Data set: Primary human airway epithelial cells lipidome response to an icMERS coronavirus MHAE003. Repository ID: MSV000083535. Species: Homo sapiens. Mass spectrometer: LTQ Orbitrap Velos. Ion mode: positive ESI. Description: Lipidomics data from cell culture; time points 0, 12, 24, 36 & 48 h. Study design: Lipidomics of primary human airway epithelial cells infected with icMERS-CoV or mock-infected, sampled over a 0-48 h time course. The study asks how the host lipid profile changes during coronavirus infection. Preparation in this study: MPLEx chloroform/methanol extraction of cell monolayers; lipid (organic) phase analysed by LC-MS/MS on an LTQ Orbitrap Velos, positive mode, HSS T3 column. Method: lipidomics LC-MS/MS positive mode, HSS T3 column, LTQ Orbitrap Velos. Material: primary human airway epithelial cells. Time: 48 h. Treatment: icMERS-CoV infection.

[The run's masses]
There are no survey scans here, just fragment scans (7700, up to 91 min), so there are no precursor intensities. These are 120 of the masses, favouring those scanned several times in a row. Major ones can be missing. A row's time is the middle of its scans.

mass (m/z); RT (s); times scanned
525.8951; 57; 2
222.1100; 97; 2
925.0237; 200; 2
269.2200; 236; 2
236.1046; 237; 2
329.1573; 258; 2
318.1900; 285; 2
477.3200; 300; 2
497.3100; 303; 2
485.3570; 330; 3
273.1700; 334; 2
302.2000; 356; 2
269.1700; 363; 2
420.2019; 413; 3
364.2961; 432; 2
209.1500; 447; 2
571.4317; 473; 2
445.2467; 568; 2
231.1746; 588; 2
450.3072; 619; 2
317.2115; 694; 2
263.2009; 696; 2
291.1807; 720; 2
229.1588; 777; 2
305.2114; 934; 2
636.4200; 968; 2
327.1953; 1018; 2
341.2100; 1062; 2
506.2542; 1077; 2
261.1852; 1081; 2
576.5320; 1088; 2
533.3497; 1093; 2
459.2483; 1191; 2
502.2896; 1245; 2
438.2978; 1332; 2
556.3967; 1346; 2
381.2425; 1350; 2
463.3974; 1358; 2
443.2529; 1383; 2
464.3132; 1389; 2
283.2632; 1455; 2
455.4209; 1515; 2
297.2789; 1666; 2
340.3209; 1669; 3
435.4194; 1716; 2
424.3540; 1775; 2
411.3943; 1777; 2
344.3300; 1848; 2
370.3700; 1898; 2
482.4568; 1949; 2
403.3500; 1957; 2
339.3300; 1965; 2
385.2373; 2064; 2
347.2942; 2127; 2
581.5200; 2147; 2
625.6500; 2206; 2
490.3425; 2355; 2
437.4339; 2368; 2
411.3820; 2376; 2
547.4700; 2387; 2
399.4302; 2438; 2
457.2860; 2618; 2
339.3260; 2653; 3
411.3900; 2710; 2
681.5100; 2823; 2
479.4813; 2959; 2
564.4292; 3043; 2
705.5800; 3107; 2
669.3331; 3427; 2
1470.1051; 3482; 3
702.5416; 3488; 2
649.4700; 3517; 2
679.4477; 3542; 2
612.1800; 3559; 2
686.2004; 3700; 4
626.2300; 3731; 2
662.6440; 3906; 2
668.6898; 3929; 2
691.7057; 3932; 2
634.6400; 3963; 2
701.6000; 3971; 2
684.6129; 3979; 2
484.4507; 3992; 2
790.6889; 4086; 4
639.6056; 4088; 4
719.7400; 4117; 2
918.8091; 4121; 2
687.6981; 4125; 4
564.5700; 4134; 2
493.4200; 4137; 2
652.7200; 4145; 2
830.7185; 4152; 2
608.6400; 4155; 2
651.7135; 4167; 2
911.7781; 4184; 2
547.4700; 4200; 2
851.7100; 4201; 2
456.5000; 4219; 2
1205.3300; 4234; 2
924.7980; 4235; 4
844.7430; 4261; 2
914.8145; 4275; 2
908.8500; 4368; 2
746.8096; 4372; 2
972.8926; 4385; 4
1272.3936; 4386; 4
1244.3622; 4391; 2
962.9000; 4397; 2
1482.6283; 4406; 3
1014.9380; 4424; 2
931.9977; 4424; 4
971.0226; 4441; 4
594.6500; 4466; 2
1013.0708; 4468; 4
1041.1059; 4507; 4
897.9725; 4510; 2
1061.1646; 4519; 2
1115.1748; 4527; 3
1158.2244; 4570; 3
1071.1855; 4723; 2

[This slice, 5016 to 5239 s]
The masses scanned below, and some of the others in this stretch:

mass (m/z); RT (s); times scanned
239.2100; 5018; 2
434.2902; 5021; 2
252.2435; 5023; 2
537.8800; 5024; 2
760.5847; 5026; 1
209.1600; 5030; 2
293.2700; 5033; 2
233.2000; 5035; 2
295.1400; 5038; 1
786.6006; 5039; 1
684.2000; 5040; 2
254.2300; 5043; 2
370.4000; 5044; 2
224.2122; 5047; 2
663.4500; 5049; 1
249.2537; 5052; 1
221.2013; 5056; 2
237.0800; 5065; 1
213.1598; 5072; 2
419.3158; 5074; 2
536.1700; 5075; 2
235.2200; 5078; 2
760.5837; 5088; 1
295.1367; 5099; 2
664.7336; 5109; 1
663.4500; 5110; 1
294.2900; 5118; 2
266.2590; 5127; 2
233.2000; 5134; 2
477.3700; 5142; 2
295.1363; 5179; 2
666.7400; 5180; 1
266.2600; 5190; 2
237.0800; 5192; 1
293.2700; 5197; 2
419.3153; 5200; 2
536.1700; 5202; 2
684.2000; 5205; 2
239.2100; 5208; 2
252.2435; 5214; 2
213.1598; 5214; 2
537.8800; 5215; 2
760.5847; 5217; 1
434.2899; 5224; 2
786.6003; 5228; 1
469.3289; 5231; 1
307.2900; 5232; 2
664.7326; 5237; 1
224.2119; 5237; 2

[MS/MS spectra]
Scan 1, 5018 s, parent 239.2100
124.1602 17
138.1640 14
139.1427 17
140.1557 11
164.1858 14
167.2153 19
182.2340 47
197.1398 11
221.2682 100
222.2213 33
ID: Composition C14H27N2O+; not identified further. This scan alone may not settle the call. Much of the strong signal is not assigned to this ion.

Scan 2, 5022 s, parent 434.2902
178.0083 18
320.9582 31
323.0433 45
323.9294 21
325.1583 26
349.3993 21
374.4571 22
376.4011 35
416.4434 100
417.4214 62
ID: Best ion formula, uncertain: C25H40NO5+. Much of the strong signal is not assigned to this ion.

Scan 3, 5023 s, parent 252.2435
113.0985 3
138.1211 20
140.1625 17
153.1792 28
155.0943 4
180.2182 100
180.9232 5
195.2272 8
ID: Composition C15H30N3+; not identified further. This scan alone may not settle the call. Much of the strong signal is not assigned to this ion.

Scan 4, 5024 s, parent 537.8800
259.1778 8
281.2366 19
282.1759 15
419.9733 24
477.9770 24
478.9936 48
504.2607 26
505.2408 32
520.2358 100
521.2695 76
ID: Likely inorganic or metal-containing ion. This scan alone may not settle the call. Confidence 0.78.

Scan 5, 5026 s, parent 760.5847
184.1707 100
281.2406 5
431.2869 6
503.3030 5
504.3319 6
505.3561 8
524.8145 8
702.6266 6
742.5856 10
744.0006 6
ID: Best ion formula, uncertain: C42H83NO8P+. Confidence 0.86.
Fragment ions:
184.1707 C11H22NO+

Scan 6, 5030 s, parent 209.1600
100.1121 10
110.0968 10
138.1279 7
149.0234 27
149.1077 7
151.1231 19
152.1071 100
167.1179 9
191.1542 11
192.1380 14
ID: No confident formula. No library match.

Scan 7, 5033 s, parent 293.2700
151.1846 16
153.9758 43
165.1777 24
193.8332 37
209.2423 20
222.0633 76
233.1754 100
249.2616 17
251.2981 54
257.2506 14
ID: Composition C17H33N4+; not identified further. This scan alone may not settle the call. Much of the strong signal is not assigned to this ion.

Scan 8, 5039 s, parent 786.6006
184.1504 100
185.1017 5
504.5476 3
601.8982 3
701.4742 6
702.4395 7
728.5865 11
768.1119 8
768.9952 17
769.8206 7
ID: Best ion formula, uncertain: C44H85NO8P+. Much of the strong signal is not assigned to this ion.

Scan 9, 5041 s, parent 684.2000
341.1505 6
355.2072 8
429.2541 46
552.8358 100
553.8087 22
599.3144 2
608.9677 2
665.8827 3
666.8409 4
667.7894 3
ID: Likely siloxane background ion. This scan alone may not settle the call. Confidence 0.93.

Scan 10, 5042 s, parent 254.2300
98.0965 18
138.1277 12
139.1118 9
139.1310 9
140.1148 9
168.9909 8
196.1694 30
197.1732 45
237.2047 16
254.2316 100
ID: Best ion formula, uncertain: C15H29N2O+. What was isolated is the M+1 isotope of that ion.

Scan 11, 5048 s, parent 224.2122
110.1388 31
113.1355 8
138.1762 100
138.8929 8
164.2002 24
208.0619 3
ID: Composition C13H26N3+; not identified further. This scan alone may not settle the call. Much of the strong signal is not assigned to this ion.

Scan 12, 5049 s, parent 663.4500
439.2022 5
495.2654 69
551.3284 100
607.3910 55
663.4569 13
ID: [M+H]+ of C42H63O4P, probably Tris(2,4-di-tert-butylphenyl)phosphate, CC(C)(C)c1ccc(OP(=O)(Oc2ccc(C(C)(C)C)cc2C(C)(C)C)Oc2ccc(C(C)(C)C)cc2C(C)(C)C)c(C(C)(C)C)c1. Confidence 0.80.
Candidates for C42H63O4P [M+H]+, with the chance of each:
Tris(2,4-di-tert-butylphenyl)phosphate, CC(C)(C)c1ccc(OP(=O)(Oc2ccc(C(C)(C)C)cc2C(C)(C)C)Oc2ccc(C(C)(C)C)cc2C(C)(C)C)c(C(C)(C)C)c1, p=80%
tris(3,5-ditert-butylphenyl) phosphate, CC(C)(C)c1cc(OP(=O)(Oc2cc(C(C)(C)C)cc(C(C)(C)C)c2)Oc2cc(C(C)(C)C)cc(C(C)(C)C)c2)cc(C(C)(C)C)c1, p=4%
not listed, p=16%
Fragment ions:
663.4569 C42H64O4P+ (precursor)
607.3910 C38H56O4P+ loss of C4H8
551.3284 C34H48O4P+ loss of C8H16
495.2654 C30H40O4P+ loss of C12H24
439.2022 C26H32O4P+

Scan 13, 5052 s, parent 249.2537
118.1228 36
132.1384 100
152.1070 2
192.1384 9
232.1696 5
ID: By mass alone: 132.1384 C7H18NO+, 118.1228 C6H16NO+. No confident formula. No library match.

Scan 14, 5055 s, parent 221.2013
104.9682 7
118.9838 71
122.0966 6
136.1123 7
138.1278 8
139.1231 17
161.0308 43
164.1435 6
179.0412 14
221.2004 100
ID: By mass alone: 164.1435 C11H18N+, 139.1231 C8H15N2+, 138.1278 C9H16N+, 136.1123 C9H14N+, 122.0966 C8H12N+. No confident formula. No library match.

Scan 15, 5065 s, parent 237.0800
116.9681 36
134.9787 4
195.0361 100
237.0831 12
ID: Likely inorganic or metal-containing ion. Confidence 0.93.

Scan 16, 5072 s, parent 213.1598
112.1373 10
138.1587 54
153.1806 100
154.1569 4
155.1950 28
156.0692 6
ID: Best ion formula, uncertain: C11H21N2O2+. Much of the strong signal is not assigned to this ion.

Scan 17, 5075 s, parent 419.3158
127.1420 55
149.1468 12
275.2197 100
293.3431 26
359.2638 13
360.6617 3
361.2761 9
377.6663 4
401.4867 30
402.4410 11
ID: Best ion formula, uncertain: C26H43O4+. Much of the strong signal is not assigned to this ion.

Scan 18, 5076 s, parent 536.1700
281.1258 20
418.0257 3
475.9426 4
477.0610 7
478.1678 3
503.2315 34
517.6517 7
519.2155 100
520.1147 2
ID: Likely siloxane background ion. This scan alone may not settle the call. Confidence 0.93.

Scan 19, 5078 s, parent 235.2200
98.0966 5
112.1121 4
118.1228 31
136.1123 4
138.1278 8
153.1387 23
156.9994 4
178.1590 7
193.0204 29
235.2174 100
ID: No confident formula. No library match.

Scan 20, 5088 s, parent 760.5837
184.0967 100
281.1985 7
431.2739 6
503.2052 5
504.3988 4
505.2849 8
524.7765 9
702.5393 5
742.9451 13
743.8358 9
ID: Composition C42H83NO8P+; not identified further. Confidence 0.93.
Fragment ions:
702.5393 C39H77NO7P+ loss of C3H6O
431.2739 C19H44O8P+
184.0967 C9H14NO3+

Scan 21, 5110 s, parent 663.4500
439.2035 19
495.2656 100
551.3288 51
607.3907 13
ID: C42H63O4P, seen as [M+H]+. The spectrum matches Tris(2,4-di-tert-butylphenyl)phosphate, CC(C)(C)c1ccc(OP(=O)(Oc2ccc(C(C)(C)C)cc2C(C)(C)C)Oc2ccc(C(C)(C)C)cc2C(C)(C)C)c(C(C)(C)C)c1 (MSI level 2).
Fragment ions:
607.3907 C38H56O4P+ loss of C4H8
551.3288 C34H48O4P+ loss of C8H16
495.2656 C30H40O4P+ loss of C12H24
439.2035 C26H32O4P+

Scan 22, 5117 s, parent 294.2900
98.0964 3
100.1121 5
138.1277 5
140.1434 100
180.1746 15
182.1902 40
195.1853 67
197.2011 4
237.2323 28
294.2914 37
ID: C18H36N3+; most likely C18H35N3 as [M+H]+. No structure assigned. Confidence 0.87.
Fragment ions:
294.2914 C18H36N3+ (precursor)
237.2323 C15H29N2+ loss of C3H7N
197.2011 C12H25N2+ loss of C6H11N
195.1853 C12H23N2+ loss of C6H13N
182.1902 C12H24N+ loss of C6H12N2
180.1746 C12H22N+ loss of C6H14N2
140.1434 C9H18N+ loss of C9H18N2
138.1277 C9H16N+ loss of C9H20N2
100.1121 C6H14N+ loss of C12H22N2

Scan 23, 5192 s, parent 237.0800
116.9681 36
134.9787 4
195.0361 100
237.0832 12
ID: Likely inorganic or metal-containing ion. Confidence 0.93.

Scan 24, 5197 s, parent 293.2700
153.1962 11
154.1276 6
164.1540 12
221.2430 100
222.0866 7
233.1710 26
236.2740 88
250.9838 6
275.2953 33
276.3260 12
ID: Composition C17H33N4+; not identified further. This scan alone may not settle the call. Much of the strong signal is not assigned to this ion.

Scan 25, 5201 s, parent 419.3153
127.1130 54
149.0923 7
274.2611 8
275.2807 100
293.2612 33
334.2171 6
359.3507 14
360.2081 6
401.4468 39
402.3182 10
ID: Best ion formula, uncertain: C26H43O4+. Much of the strong signal is not assigned to this ion.

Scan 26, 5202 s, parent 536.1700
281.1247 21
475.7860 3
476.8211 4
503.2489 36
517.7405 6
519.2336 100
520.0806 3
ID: Likely siloxane background ion. This scan alone may not settle the call. Confidence 0.93.

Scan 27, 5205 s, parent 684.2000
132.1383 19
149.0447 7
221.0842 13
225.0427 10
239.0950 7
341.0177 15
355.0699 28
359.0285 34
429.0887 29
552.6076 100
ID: Likely siloxane background ion. Confidence 0.95.

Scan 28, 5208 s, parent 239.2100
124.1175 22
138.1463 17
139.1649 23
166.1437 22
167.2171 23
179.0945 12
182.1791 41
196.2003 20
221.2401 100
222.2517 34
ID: Composition C14H27N2O+; not identified further. This scan alone may not settle the call. Much of the strong signal is not assigned to this ion.

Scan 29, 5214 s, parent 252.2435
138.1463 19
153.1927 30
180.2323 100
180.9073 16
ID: Composition C15H30N3+; not identified further. This scan alone may not settle the call. Much of the strong signal is not assigned to this ion.

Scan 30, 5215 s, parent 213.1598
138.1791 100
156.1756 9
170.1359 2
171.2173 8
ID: Best ion formula, uncertain: C11H21N2O2+. Much of the strong signal is not assigned to this ion.

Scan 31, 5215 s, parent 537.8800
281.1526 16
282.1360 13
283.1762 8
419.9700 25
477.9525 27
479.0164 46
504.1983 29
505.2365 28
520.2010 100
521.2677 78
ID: Likely inorganic or metal-containing ion. This scan alone may not settle the call. Confidence 0.78.

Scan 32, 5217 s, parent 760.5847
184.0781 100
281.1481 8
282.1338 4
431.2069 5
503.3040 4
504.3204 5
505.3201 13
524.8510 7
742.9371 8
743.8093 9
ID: Composition C42H83NO8P+; not identified further. Much of the strong signal is not assigned to this ion.

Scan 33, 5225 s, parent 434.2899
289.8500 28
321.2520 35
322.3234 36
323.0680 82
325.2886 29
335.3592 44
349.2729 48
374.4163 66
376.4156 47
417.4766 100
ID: Best ion formula, uncertain: C25H40NO5+. Much of the strong signal is not assigned to this ion.

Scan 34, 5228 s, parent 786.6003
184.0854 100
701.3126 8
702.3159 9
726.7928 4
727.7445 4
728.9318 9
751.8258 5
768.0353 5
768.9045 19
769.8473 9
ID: Best ion formula, uncertain: C44H85NO8P+. Confidence 0.58.

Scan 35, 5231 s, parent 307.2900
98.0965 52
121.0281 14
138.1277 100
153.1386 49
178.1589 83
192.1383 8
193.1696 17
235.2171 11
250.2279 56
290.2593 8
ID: By mass alone: 98.0965 C6H12N+. No confident formula. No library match.

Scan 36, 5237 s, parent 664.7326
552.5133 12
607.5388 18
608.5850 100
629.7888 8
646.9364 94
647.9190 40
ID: Likely inorganic or metal-containing ion. This scan alone may not settle the call. Confidence 0.78.

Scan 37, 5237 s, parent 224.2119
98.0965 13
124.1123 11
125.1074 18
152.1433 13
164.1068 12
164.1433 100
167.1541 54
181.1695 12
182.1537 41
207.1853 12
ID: C13H26N3+; most likely C13H25N3 as [M+H]+. No structure assigned. Confidence 0.87.
Candidates for C13H25N3 [M+H]+, with the chance of each:
CC(C)C1N2CC3(C)CN1CC(C)(C2)C3N, p=11%
not listed, p=89%
Fragment ions:
207.1853 C13H23N2+ loss of NH3
181.1695 C11H21N2+ loss of C2H5N
167.1541 C10H19N2+ loss of C3H7N
164.1433 C11H18N+ loss of C2H8N2
152.1433 C10H18N+ loss of C3H8N2
125.1074 C7H13N2+ loss of C6H13N
124.1123 C8H14N+ loss of C5H12N2
98.0965 C6H12N+ loss of C7H14N2

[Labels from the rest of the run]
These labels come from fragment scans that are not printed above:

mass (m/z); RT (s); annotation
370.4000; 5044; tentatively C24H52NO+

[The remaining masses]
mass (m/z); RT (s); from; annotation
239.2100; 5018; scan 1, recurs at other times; probably C14H27N2O+ (the spectrum may be mixed) (perhaps background, or a peak's tail)
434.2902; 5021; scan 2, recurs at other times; tentatively C25H40NO5+ (the spectrum may be mixed) (perhaps background, or a peak's tail)
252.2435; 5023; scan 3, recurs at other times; probably C15H30N3+ (the spectrum may be mixed) (perhaps background, or a peak's tail)
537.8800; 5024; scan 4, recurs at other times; probably an inorganic or metal-containing ion (perhaps background, or a peak's tail)
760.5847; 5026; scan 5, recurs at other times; tentatively C42H83NO8P+ (perhaps background, or a peak's tail)
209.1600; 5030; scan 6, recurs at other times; no label (perhaps background, or a peak's tail)
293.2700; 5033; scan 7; probably C17H33N4+ (the spectrum may be mixed)
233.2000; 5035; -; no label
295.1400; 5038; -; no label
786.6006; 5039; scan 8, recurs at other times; tentatively C44H85NO8P+ (the spectrum may be mixed) (perhaps background, or a peak's tail)
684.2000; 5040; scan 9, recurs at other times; probably a siloxane background ion (perhaps background, or a peak's tail)
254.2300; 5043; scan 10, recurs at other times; perhaps an isotope peak of C15H29N2O+ (perhaps background, or a peak's tail)
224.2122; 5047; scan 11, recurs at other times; probably C13H26N3+ (the spectrum may be mixed) (perhaps background, or a peak's tail)
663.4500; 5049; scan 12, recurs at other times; likely Tris(2,4-di-tert-butylphenyl)phosphate, C42H63O4P [M+H]+, usually a lab contaminant (perhaps background, or a peak's tail)
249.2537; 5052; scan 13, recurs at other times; no label (perhaps background, or a peak's tail)
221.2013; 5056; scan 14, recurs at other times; no label (perhaps background, or a peak's tail)
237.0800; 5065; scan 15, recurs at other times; probably an inorganic or metal-containing ion (perhaps background, or a peak's tail)
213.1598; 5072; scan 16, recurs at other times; tentatively C11H21N2O2+ (the spectrum may be mixed) (perhaps background, or a peak's tail)
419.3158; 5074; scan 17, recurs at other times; tentatively C26H43O4+ (the spectrum may be mixed) (perhaps background, or a peak's tail)
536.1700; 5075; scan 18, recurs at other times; probably a siloxane background ion (perhaps background, or a peak's tail)
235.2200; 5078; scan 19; no label
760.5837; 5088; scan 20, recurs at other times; C42H83NO8P+ (perhaps background, or a peak's tail)
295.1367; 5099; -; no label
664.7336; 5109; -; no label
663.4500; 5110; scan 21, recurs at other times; putatively Tris(2,4-di-tert-butylphenyl)phosphate, C42H63O4P [M+H]+, usually a lab contaminant (perhaps background, or a peak's tail)
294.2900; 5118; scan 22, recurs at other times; probably C18H35N3 [M+H]+ (perhaps background, or a peak's tail)
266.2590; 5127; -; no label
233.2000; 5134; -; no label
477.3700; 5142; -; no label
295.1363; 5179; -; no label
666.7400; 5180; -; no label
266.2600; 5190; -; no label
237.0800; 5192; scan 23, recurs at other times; probably an inorganic or metal-containing ion (perhaps background, or a peak's tail)
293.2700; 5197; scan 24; probably C17H33N4+ (the spectrum may be mixed)
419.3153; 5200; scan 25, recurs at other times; tentatively C26H43O4+ (the spectrum may be mixed) (perhaps background, or a peak's tail)
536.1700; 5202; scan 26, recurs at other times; probably a siloxane background ion (perhaps background, or a peak's tail)
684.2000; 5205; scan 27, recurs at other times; probably a siloxane background ion (perhaps background, or a peak's tail)
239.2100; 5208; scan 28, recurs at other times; probably C14H27N2O+ (the spectrum may be mixed) (perhaps background, or a peak's tail)
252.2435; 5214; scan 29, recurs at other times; probably C15H30N3+ (the spectrum may be mixed) (perhaps background, or a peak's tail)
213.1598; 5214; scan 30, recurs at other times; tentatively C11H21N2O2+ (the spectrum may be mixed) (perhaps background, or a peak's tail)
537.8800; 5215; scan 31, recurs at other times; probably an inorganic or metal-containing ion (perhaps background, or a peak's tail)
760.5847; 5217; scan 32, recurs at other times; probably C42H83NO8P+ (the spectrum may be mixed) (perhaps background, or a peak's tail)
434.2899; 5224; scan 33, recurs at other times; tentatively C25H40NO5+ (the spectrum may be mixed) (perhaps background, or a peak's tail)
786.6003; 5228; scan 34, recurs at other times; tentatively C44H85NO8P+ (perhaps background, or a peak's tail)
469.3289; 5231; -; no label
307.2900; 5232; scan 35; no label
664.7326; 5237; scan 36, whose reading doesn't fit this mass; no label
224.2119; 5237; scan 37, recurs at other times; probably C13H25N3 [M+H]+ (perhaps background, or a peak's tail)